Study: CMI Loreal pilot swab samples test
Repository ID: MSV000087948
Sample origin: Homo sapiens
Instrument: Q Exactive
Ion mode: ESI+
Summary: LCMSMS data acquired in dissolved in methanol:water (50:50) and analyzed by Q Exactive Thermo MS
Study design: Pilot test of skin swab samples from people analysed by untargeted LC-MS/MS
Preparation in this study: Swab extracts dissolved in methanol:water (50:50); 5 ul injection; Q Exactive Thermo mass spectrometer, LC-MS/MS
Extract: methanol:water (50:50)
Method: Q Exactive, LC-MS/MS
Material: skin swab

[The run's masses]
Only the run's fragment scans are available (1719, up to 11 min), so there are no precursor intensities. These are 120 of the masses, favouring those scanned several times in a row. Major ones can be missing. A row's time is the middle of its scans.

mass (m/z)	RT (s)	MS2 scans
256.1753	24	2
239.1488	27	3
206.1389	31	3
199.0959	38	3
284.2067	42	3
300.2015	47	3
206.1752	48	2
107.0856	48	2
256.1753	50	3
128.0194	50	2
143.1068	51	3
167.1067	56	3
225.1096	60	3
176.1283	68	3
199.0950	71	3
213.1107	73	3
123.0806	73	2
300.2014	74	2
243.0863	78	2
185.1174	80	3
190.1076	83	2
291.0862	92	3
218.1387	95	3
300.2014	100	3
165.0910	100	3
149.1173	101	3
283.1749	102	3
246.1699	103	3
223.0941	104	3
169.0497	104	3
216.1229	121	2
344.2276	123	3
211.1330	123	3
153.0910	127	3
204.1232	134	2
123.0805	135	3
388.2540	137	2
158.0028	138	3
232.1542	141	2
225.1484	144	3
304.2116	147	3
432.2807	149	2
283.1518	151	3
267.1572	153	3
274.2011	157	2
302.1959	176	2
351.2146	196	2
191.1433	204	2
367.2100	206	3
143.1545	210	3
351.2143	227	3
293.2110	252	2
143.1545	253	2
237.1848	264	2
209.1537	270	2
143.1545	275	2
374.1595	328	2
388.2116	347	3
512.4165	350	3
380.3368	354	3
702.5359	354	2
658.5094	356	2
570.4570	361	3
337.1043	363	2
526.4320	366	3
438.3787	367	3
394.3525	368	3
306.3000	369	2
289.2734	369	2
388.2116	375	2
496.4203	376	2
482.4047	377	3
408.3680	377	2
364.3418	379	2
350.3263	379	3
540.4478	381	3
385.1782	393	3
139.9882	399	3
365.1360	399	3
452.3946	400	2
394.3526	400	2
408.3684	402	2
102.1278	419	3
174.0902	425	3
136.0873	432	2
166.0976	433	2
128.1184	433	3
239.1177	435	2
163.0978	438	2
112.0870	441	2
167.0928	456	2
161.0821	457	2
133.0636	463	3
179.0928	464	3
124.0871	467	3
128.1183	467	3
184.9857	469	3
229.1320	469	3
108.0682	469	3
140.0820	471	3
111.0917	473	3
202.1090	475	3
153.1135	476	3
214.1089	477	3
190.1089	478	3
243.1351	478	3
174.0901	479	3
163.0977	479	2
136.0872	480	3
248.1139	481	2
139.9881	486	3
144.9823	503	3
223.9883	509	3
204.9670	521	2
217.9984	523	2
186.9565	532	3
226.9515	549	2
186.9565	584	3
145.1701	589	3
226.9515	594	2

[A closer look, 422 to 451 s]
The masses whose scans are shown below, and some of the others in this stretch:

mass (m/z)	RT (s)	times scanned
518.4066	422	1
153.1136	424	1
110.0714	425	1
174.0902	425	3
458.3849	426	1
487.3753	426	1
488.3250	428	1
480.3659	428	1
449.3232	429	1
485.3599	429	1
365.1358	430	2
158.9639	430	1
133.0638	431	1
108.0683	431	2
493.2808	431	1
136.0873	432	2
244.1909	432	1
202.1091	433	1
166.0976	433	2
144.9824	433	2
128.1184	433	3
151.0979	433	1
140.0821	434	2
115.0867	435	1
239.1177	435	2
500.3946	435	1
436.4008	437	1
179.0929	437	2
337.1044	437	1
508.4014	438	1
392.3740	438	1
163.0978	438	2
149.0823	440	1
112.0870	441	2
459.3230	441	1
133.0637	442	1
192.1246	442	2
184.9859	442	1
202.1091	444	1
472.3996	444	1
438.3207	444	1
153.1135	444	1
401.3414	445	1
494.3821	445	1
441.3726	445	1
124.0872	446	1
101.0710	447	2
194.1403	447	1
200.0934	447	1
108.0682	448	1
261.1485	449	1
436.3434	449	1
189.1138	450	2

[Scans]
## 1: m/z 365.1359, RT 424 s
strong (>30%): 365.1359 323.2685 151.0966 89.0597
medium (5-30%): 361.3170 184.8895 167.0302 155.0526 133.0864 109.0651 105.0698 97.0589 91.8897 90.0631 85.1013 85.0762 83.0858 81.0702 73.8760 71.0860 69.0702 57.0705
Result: Tentatively Di(propylene glycol) dibenzoate, CC(COCC(C)OC(=O)c1ccccc1)OC(=O)c1ccccc1 (C20H22O5, [M+Na]+). This ion alone may not settle the call.
Peaks:
365.1359 C20H22NaO5+ precursor
151.0966 C6H15O4+
109.0651 C7H9O+
105.0698 C8H9+
85.1013 C6H13+
83.0858 C6H11+
81.0702 C6H9+
71.0860 C5H11+
69.0702 C5H9+
57.0705 C4H9+

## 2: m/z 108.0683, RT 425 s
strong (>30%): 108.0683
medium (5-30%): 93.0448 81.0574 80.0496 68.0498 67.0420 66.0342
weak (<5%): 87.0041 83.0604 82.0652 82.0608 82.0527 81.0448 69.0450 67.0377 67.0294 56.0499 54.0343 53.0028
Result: Losses from the precursor: HCN to 81.0574. Small ions: 93.0448 C5H5N2+, 81.0448 C4H5N2+, 80.0496 C5H6N+, 69.0450 C3H5N2+, 68.0498 C4H6N+, 67.0294 C3H3N2+, 66.0342 C4H4N+.

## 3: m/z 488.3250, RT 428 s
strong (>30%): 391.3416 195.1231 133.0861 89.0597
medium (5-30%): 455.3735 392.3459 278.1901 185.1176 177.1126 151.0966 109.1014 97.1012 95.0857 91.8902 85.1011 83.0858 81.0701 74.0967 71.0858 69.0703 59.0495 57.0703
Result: Tentatively CCCCCCCCCCCCCCOCCOCCOCCOCCOS(=O)(=O)O or a related isomer (C22H46O8S, [M+NH4]+).
Peaks:
391.3416 C22H47O5+ (H3NO3S lost)
195.1231 C8H19O5+
185.1176 C10H17O3+
177.1126 C8H17O4+
151.0966 C6H15O4+
133.0861 C6H13O3+
109.1014 C8H13+
97.1012 C7H13+
95.0857 C7H11+
89.0597 C4H9O2+
85.1011 C6H13+
83.0858 C6H11+
81.0701 C6H9+
71.0858 C5H11+
69.0703 C5H9+
59.0495 C3H7O+
57.0703 C4H9+

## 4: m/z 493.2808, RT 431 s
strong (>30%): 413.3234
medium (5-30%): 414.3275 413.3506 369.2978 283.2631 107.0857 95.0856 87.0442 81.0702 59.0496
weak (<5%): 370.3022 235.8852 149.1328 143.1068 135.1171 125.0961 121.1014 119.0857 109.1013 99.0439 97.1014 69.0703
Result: Elutes with scan 3, and together they fit one molecule, C22H46O8S, as [M+NH4]+ there and [M+Na]+ here. Tentatively CCCCCCCCCCCCCCOCCOCCOCCOCCOS(=O)(=O)O or a related isomer (C22H46O8S, [M+Na]+). This ion alone may not settle the call.
Peaks:
413.3234 C22H46NaO5+ (SO3 lost)
369.2978 C20H42NaO4+
283.2631 C18H35O2+
135.1171 C10H15+
121.1014 C9H13+
119.0857 C9H11+
109.1013 C8H13+
107.0857 C8H11+
95.0856 C7H11+
87.0442 C4H7O2+
81.0702 C6H9+
59.0496 C3H7O+

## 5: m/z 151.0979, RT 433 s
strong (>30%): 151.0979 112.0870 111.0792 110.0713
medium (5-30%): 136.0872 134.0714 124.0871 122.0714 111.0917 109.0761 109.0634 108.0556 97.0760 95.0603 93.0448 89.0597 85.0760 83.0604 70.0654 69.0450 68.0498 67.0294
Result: Ion formula C7H11N4+; adduct and structure open.
Peaks:
151.0979 C7H11N4+ precursor
134.0714 C7H8N3+ (NH3 lost)
124.0871 C6H10N3+ (HCN lost)
122.0714 C6H8N3+ (CH3N lost)
112.0870 C5H10N3+ (C2HN lost)
111.0917 C6H11N2+ (CN2 lost)
110.0713 C5H8N3+ (C2H3N lost)
109.0761 C6H9N2+ (CH2N2 lost)
108.0556 C5H6N3+ (C2H5N lost)
97.0760 C5H9N2+ (C2H2N2 lost)
95.0603 C5H7N2+ (C2H4N2 lost)
93.0448 C5H5N2+ (C2H6N2 lost)
85.0760 C4H9N2+ (C3H2N2 lost)
83.0604 C4H7N2+ (C3H4N2 lost)
70.0654 C4H8N+ (C3H3N3 lost)
69.0450 C3H5N2+ (C4H6N2 lost)
68.0498 C4H6N+ (C3H5N3 lost)
67.0294 C3H3N2+ (C4H8N2 lost)

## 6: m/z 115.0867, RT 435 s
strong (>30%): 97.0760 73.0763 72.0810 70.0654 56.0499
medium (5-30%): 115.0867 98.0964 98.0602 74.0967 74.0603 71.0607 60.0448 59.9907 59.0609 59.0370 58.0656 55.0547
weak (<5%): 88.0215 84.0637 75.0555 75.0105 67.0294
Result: Ion C5H11N2O+, likely [M+H]+ of C5H10N2O; structure open.
Structure candidates for C5H10N2O [M+H]+, most likely first:
N'-prop-1-en-2-ylacetohydrazide, C=C(C)NNC(C)=O: 0.08
N'-[(E)-prop-1-enyl]acetohydrazide, CC=CNNC(C)=O: 0.06
none of these: 0.86
Peaks:
115.0867 C5H11N2O+ precursor
98.0602 C5H8NO+ (NH3 lost)
97.0760 C5H9N2+ (H2O lost)
75.0555 C2H7N2O+ (C3H4 lost)
74.0603 C3H8NO+ (C2H3N lost)
73.0763 C3H9N2+ (C2H2O lost)
72.0810 C4H10N+ (HNCO lost)
71.0607 C3H7N2+ (C2H4O lost)
70.0654 C4H8N+ (CH3NO lost)
60.0448 C2H6NO+ (C3H5N lost)
59.0609 C2H7N2+ (C3H4O lost)
58.0656 C3H8N+ (C2H3NO lost)
56.0499 C3H6N+ (C2H5NO lost)
55.0547 C4H7+ (CH4N2O lost)

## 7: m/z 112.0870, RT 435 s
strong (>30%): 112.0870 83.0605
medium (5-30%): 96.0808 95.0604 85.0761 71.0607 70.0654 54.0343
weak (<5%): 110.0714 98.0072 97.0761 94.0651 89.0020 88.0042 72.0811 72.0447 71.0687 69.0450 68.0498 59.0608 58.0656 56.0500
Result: Ion formula C5H10N3+; adduct and structure open.
Peaks:
112.0870 C5H10N3+ precursor
95.0604 C5H7N2+ (NH3 lost)
85.0761 C4H9N2+ (HCN lost)
83.0605 C4H7N2+ (CH3N lost)
72.0811 C4H10N+ (CN2 lost)
71.0607 C3H7N2+ (C2H3N lost)
70.0654 C4H8N+ (CH2N2 lost)
69.0450 C3H5N2+ (C2H5N lost)
68.0498 C4H6N+ (CH4N2 lost)
58.0656 C3H8N+ (C2H2N2 lost)
56.0500 C3H6N+ (C2H4N2 lost)
54.0343 C3H4N+ (C2H6N2 lost)

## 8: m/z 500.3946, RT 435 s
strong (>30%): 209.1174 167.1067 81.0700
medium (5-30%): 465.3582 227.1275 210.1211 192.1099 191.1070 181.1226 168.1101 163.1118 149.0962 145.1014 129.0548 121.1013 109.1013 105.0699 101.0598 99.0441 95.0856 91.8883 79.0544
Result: Ion C28H54NO6+, likely [M+NH4]+ of C28H50O6; structure open.
Peaks:
465.3582 C28H49O5+ (H2O + NH3 lost)
227.1275 C12H19O4+
209.1174 C12H17O3+
191.1070 C12H15O2+
181.1226 C11H17O2+
167.1067 C10H15O2+
163.1118 C11H15O+
149.0962 C10H13O+
145.1014 C11H13+
129.0548 C6H9O3+
121.1013 C9H13+
109.1013 C8H13+
105.0699 C8H9+
101.0598 C5H9O2+
99.0441 C5H7O2+
95.0856 C7H11+
81.0700 C6H9+
79.0544 C6H7+

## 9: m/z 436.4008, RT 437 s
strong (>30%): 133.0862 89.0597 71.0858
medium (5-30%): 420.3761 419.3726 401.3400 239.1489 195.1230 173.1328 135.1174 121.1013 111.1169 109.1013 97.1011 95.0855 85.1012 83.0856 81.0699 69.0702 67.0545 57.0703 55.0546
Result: Ion C24H54NO5+, likely [M+NH4]+ of C24H50O5; structure open.
Structure candidates for C24H50O5 [M+NH4]+, most likely first:
2-[2-[2-(2-hexadecoxyethoxy)ethoxy]ethoxy]ethanol, CCCCCCCCCCCCCCCCOCCOCCOCCOCCO: 0.49
none of these: 0.51
Peaks:
419.3726 C24H51O5+ (NH3 lost)
195.1230 C8H19O5+
173.1328 C13H17+
135.1174 C10H15+
121.1013 C9H13+
111.1169 C8H15+
109.1013 C8H13+
97.1011 C7H13+
95.0855 C7H11+
85.1012 C6H13+
83.0856 C6H11+
81.0699 C6H9+
71.0858 C5H11+
69.0702 C5H9+
67.0545 C5H7+
57.0703 C4H9+
55.0546 C4H7+

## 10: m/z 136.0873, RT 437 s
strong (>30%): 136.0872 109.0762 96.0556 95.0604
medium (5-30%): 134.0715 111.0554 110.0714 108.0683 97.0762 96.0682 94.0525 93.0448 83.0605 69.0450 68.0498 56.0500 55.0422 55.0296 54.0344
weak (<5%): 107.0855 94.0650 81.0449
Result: Ion formula C7H10N3+; adduct and structure open.
Peaks:
136.0872 C7H10N3+ precursor
110.0714 C5H8N3+ (C2H2 lost)
109.0762 C6H9N2+ (HCN lost)
108.0683 C6H8N2+•
97.0762 C5H9N2+ (C2HN lost)
96.0556 C4H6N3+ (C3H4 lost)
95.0604 C5H7N2+ (C2H3N lost)
94.0650 C6H8N+ (CH2N2 lost)
94.0525 C5H6N2+•
93.0448 C5H5N2+ (C2H5N lost)
83.0605 C4H7N2+ (C3H3N lost)
81.0449 C4H5N2+ (C3H5N lost)
69.0450 C3H5N2+ (C4H5N lost)
68.0498 C4H6N+ (C3H4N2 lost)
56.0500 C3H6N+ (C4H4N2 lost)
55.0296 C2H3N2+ (C5H7N lost)
54.0344 C3H4N+ (C4H6N2 lost)

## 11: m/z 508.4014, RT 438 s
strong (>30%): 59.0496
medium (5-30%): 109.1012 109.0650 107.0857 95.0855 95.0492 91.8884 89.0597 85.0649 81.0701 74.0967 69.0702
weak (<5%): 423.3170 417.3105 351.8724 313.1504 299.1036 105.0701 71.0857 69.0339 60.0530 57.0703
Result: Small ions: 109.1012 C8H13+, 109.0650 C7H9O+, 107.0857 C8H11+, 95.0855 C7H11+, 95.0492 C6H7O+, 89.0597 C4H9O2+, 85.0649 C5H9O+, 81.0701 C6H9+, 74.0967 C4H12N+, 69.0702 C5H9+, 59.0496 C3H7O+.

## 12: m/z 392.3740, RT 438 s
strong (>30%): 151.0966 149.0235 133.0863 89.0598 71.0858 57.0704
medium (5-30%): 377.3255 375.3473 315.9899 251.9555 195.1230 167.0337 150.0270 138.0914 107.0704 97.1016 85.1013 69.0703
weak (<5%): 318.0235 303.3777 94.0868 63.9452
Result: Tentatively 2-[2-(2-hexadecoxyethoxy)ethoxy]ethanol, CCCCCCCCCCCCCCCCOCCOCCOCCO or a related isomer (C22H46O4, [M+NH4]+).
Peaks:
375.3473 C22H47O4+ (NH3 lost)
151.0966 C6H15O4+
107.0704 C4H11O3+
97.1016 C7H13+
85.1013 C6H13+
71.0858 C5H11+
69.0703 C5H9+
57.0704 C4H9+

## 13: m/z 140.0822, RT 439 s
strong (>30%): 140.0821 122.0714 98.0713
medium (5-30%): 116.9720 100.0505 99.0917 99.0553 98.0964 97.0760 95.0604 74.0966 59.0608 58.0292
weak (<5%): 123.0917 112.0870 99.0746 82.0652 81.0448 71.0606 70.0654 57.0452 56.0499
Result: Ion C6H10N3O+, likely [M+H]+ of C6H9N3O; structure open. Likely class: Organonitrogen compounds.
Peaks:
140.0821 C6H10N3O+ precursor
122.0714 C6H8N3+ (H2O lost)
100.0505 C3H6N3O+ (C3H4 lost)
99.0553 C4H7N2O+ (C2H3N lost)
98.0713 C4H8N3+ (C2H2O lost)
97.0760 C5H9N2+ (HNCO lost)
95.0604 C5H7N2+ (CH3NO lost)
81.0448 C4H5N2+ (C2H5NO lost)
71.0606 C3H7N2+ (C3H3NO lost)
70.0654 C4H8N+ (C2H2N2O lost)
59.0608 C2H7N2+ (C4H3NO lost)
58.0292 C2H4NO+ (C4H6N2 lost)
57.0452 C2H5N2+ (C4H5NO lost)
56.0499 C3H6N+ (C3H4N2O lost)

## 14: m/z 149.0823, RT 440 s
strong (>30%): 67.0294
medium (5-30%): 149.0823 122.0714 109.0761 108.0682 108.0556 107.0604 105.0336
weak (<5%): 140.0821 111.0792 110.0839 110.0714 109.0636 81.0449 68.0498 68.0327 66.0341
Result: Ion C7H9N4+, likely [M+H]+ of C7H8N4; structure open.
Structure candidates for C7H8N4 [M+H]+, most likely first:
(2,6-dimethylpyrimidin-4-yl)cyanamide, Cc1cc(NC#N)nc(C)n1: 0.31
(4,6-Dimethylpyrimidin-2-yl)cyanamide, Cc1cc(C)nc(NC#N)n1: 0.14
5,7-dimethyl-[1,2,4]triazolo[1,5-a]pyrimidine, Cc1cc(C)n2ncnc2n1: 0.10
none of these: 0.45
Peaks:
149.0823 C7H9N4+ precursor
122.0714 C6H8N3+ (HCN lost)
109.0761 C6H9N2+ (CN2 lost)
108.0682 C6H8N2+•
108.0556 C5H6N3+ (C2H3N lost)
107.0604 C6H7N2+ (CH2N2 lost)
67.0294 C3H3N2+ (C4H6N2 lost)
66.0341 C4H4N+ (C3H5N3 lost)

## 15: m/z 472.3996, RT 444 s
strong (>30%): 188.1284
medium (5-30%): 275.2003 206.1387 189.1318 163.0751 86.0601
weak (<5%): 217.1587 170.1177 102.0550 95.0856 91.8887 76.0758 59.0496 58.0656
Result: Ion C27H54NO5+, likely [M+H]+ of C27H53NO5; structure open. Likely class: Fatty Acyls.
Structure candidates for C27H53NO5 [M+H]+, most likely first:
CCCCCCCCCCCCCCCCCC(=O)OCCCNC(=O)C(O)C(C)(C)CO (in silico): 0.20
none of these: 0.80
Peaks:
206.1387 C9H20NO4+
188.1284 C9H18NO3+
163.0751 C10H11O2+
86.0601 C4H8NO+
76.0758 C3H10NO+
59.0496 C3H7O+

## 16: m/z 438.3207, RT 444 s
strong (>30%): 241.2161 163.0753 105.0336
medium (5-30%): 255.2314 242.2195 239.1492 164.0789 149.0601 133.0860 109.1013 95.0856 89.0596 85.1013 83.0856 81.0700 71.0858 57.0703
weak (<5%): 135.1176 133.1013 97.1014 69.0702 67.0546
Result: Candidate ion formulas, none certain: C25H44NO5+ 0.88. Under C25H44NO5+: assigned product ions: 255.2314 C16H31O2+, 241.2161 C15H29O2+, 163.0753 C10H11O2+, 149.0601 C9H9O2+, 109.1013 C8H13+, 105.0336 C7H5O+, 95.0856 C7H11+, 85.1013 C6H13+, 83.0856 C6H11+, 81.0700 C6H9+, 71.0858 C5H11+, 69.0702 C5H9+, 57.0703 C4H9+.

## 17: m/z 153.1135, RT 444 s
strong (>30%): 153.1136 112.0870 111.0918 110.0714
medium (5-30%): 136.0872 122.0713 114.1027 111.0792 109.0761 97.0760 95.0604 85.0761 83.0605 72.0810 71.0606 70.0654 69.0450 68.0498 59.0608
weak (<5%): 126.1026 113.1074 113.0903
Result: Ion formula C7H13N4+; adduct and structure open.
Peaks:
153.1136 C7H13N4+ precursor
136.0872 C7H10N3+ (NH3 lost)
126.1026 C6H12N3+ (HCN lost)
122.0713 C6H8N3+ (CH5N lost)
114.1027 C5H12N3+ (C2HN lost)
113.1074 C6H13N2+ (CN2 lost)
112.0870 C5H10N3+ (C2H3N lost)
111.0918 C6H11N2+ (CH2N2 lost)
110.0714 C5H8N3+ (C2H5N lost)
109.0761 C6H9N2+ (CH4N2 lost)
97.0760 C5H9N2+ (C2H4N2 lost)
95.0604 C5H7N2+ (C2H6N2 lost)
85.0761 C4H9N2+ (C3H4N2 lost)
83.0605 C4H7N2+ (C3H6N2 lost)
72.0810 C4H10N+ (C3H3N3 lost)
71.0606 C3H7N2+ (C4H6N2 lost)
70.0654 C4H8N+ (C3H5N3 lost)
69.0450 C3H5N2+ (C4H8N2 lost)
68.0498 C4H6N+ (C3H7N3 lost)
59.0608 C2H7N2+ (C5H6N2 lost)

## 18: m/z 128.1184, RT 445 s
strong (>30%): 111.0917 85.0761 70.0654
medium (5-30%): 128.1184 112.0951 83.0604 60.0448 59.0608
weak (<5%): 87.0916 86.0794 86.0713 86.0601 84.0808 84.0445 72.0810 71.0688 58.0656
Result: Ion formula C6H14N3+; adduct and structure open.
Structure candidates for C6H13N3 [M+H]+, most likely first:
2-(2-methyl-4,5-dihydroimidazol-1-yl)ethanamine, CC1=NCCN1CCN: 0.10
none of these: 0.90
Peaks:
128.1184 C6H14N3+ precursor
111.0917 C6H11N2+ (NH3 lost)
85.0761 C4H9N2+ (C2H5N lost)
83.0604 C4H7N2+ (C2H7N lost)
70.0654 C4H8N+ (C2H6N2 lost)
59.0608 C2H7N2+ (C4H7N lost)

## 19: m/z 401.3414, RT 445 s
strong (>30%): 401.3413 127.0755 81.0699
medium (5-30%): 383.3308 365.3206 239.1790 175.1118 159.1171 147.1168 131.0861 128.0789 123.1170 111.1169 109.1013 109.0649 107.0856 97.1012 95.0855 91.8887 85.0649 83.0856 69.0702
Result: Ion formula C27H45O2+; adduct and structure open. Likely class: Steroids and steroid derivatives.
Peaks:
401.3413 C27H45O2+ precursor
383.3308 C27H43O+ (H2O lost)
365.3206 C27H41+ (2 H2O lost)
175.1118 C12H15O+
159.1171 C12H15+
147.1168 C11H15+
131.0861 C10H11+
127.0755 C7H11O2+
123.1170 C9H15+
111.1169 C8H15+
109.1013 C8H13+
109.0649 C7H9O+
107.0856 C8H11+
97.1012 C7H13+
95.0855 C7H11+
85.0649 C5H9O+
83.0856 C6H11+
81.0699 C6H9+
69.0702 C5H9+

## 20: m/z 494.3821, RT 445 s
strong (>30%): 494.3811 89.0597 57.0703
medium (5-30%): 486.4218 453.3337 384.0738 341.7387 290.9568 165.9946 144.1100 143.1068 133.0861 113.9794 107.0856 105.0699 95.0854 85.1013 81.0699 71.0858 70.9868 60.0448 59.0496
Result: Elutes with scan 15, and together they fit one molecule, C27H53NO5, as [M+H]+ there and [M+Na]+ here. The ion is then C27H53NNaO5+.
Peaks:
494.3811 C27H53NNaO5+ precursor
143.1068 C8H15O2+
113.9794 CHNNaO4+
107.0856 C8H11+
105.0699 C8H9+
95.0854 C7H11+
85.1013 C6H13+
81.0699 C6H9+
71.0858 C5H11+
60.0448 C2H6NO+
59.0496 C3H7O+
57.0703 C4H9+

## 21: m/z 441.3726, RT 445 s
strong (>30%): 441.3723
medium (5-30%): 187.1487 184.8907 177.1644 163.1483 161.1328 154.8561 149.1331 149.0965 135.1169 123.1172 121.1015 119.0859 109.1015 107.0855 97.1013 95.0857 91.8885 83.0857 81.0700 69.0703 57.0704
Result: Ion C30H49O2+, likely [M+H]+ of C30H48O2; structure open.
Structure candidates for C30H48O2 [M+H]+, most likely first:
allobetulone, CC1(C)CCC23CCC4(C)C(CCC5C6(C)CCC(=O)C(C)(C)C6CCC54C)C2C1OC3: 0.08
Canophyllal, CC1C(=O)CCC2C1(C)CCC1C2(C)CCC2(C)C3CC(C)(C)CCC3(C=O)CCC12C: 0.06
none of these: 0.86
Peaks:
441.3723 C30H49O2+ precursor
187.1487 C14H19+
177.1644 C13H21+
163.1483 C12H19+
161.1328 C12H17+
149.1331 C11H17+
149.0965 C10H13O+
135.1169 C10H15+
123.1172 C9H15+
121.1015 C9H13+
119.0859 C9H11+
109.1015 C8H13+
107.0855 C8H11+
97.1013 C7H13+
95.0857 C7H11+
83.0857 C6H11+
81.0700 C6H9+
69.0703 C5H9+
57.0704 C4H9+

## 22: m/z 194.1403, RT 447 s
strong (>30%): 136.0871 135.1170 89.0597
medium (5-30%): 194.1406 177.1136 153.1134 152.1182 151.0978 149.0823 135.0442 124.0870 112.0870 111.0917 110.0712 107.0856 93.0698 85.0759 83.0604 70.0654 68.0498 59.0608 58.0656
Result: Ion formula C9H16N5+; adduct and structure open. This ion alone may not settle the call.
Peaks:
194.1406 C9H16N5+ precursor
153.1134 C7H13N4+ (C2H3N lost)
152.1182 C8H14N3+ (CH2N2 lost)
151.0978 C7H11N4+ (C2H5N lost)
149.0823 C7H9N4+ (C2H7N lost)
136.0871 C7H10N3+ (C2H6N2 lost)
124.0870 C6H10N3+ (C3H6N2 lost)
112.0870 C5H10N3+ (C4H6N2 lost)
111.0917 C6H11N2+ (C3H5N3 lost)
110.0712 C5H8N3+ (C4H8N2 lost)
85.0759 C4H9N2+
83.0604 C4H7N2+
70.0654 C4H8N+
68.0498 C4H6N+
59.0608 C2H7N2+
58.0656 C3H8N+

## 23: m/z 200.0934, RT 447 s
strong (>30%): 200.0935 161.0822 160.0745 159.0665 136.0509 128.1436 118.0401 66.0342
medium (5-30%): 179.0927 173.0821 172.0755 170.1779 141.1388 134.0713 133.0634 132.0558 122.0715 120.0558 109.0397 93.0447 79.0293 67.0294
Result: Ion formula probably C10H10N5+. This spectrum alone may not be enough to confirm it.
Peaks:
200.0935 C10H10N5+ precursor
173.0821 C9H9N4+ (HCN lost)
161.0822 C8H9N4+ (C2HN lost)
160.0745 C8H8N4+•
159.0665 C8H7N4+ (C2H3N lost)
134.0713 C7H8N3+ (C3H2N2 lost)
133.0634 C7H7N3+•
132.0558 C7H6N3+ (C3H4N2 lost)
122.0715 C6H8N3+ (C4H2N2 lost)
120.0558 C6H6N3+ (C4H4N2 lost)
118.0401 C6H4N3+ (C4H6N2 lost)
93.0447 C5H5N2+
79.0293 C4H3N2+
67.0294 C3H3N2+
66.0342 C4H4N+

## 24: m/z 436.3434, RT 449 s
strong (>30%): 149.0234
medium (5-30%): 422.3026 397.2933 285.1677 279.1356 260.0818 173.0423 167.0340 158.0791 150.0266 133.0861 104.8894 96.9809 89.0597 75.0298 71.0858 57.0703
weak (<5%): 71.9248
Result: Ion C26H46NO4+, likely [M+NH4]+ of C26H42O4; structure open. This scan alone may not settle the call.
Structure candidates for C26H42O4 [M+NH4]+, most likely first:
Dinonyl phthalate, CCCCCCCCCOC(=O)c1ccccc1C(=O)OCCCCCCCCC: 0.10
Octyl decyl phthalate, CCCCCCCCCCOC(=O)c1ccccc1C(=O)OCCCCCCCC: 0.05
1-O-heptyl 2-O-undecyl benzene-1,2-dicarboxylate, CCCCCCCCCCCOC(=O)c1ccccc1C(=O)OCCCCCCC: 0.03
bis(2-ethylheptyl) benzene-1,2-dicarboxylate, CCCCCC(CC)COC(=O)c1ccccc1C(=O)OCC(CC)CCCCC: 0.03
none of these: 0.79
Peaks:
167.0340 C8H7O4+
149.0234 C8H5O3+
71.0858 C5H11+
57.0703 C4H9+

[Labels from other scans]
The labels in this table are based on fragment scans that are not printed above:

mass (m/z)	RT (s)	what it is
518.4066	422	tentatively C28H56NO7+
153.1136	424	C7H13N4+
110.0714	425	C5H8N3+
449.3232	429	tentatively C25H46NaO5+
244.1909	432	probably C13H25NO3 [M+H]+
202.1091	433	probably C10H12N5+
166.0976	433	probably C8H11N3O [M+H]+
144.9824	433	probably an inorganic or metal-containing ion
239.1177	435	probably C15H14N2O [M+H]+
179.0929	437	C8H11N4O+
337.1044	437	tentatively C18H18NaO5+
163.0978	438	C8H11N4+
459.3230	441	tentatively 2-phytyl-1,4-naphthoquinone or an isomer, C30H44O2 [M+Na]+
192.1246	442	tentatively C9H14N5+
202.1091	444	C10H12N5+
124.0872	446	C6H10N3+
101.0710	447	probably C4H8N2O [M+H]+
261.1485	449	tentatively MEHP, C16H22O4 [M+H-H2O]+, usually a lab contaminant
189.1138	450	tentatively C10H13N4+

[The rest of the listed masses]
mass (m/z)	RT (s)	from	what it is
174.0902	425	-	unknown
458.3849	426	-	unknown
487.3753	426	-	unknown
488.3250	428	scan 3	tentatively CCCCCCCCCCCCCCOCCOCCOCCOCCOS(=O)(=O)O or an isomer, C22H46O8S [M+NH4]+, usually a lab contaminant
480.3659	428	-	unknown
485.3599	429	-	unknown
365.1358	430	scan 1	tentatively Di(propylene glycol) dibenzoate, C20H22O5 [M+Na]+, usually a lab contaminant
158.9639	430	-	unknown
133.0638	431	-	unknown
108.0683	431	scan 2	unknown
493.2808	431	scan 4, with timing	probably [M+Na]+ of the molecule that gives 488.3250 (tentatively CCCCCCCCCCCCCCOCCOCCOCCOCCOS(=O)(=O)O or an isomer), usually a lab contaminant
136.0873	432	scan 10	C7H10N3+
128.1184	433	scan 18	C6H14N3+
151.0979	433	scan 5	C7H11N4+
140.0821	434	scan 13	probably C6H9N3O [M+H]+
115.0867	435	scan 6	probably C5H10N2O [M+H]+
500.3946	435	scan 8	probably C28H50O6 [M+NH4]+
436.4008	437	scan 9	probably C24H50O5 [M+NH4]+
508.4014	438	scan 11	unknown
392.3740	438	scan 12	tentatively 2-[2-(2-hexadecoxyethoxy)ethoxy]ethanol or an isomer, C22H46O4 [M+NH4]+, usually a lab contaminant
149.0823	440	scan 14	probably C7H8N4 [M+H]+
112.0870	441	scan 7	C5H10N3+
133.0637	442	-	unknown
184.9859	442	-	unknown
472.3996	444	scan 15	probably C27H53NO5 [M+H]+
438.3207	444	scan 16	unknown
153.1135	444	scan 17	C7H13N4+
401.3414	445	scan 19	C27H45O2+
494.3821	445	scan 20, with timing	probably [M+Na]+ of the molecule that gives 472.3996 (C27H53NO5)
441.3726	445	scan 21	probably C30H48O2 [M+H]+
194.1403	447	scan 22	probably C9H16N5+
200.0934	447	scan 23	tentatively C10H10N5+
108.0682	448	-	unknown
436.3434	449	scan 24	probably C26H42O4 [M+NH4]+

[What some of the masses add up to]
- At 428 s, 2 masses probably come from one molecule, tentatively CCCCCCCCCCCCCCOCCOCCOCCOCCOS(=O)(=O)O or an isomer (C22H46O8S), usually a lab contaminant: 488.3250 [M+NH4]+ and 493.2808 [M+Na]+.
- At 444 s, 2 masses probably come from one molecule, C27H53NO5: 472.3996 [M+H]+ and 494.3821 [M+Na]+.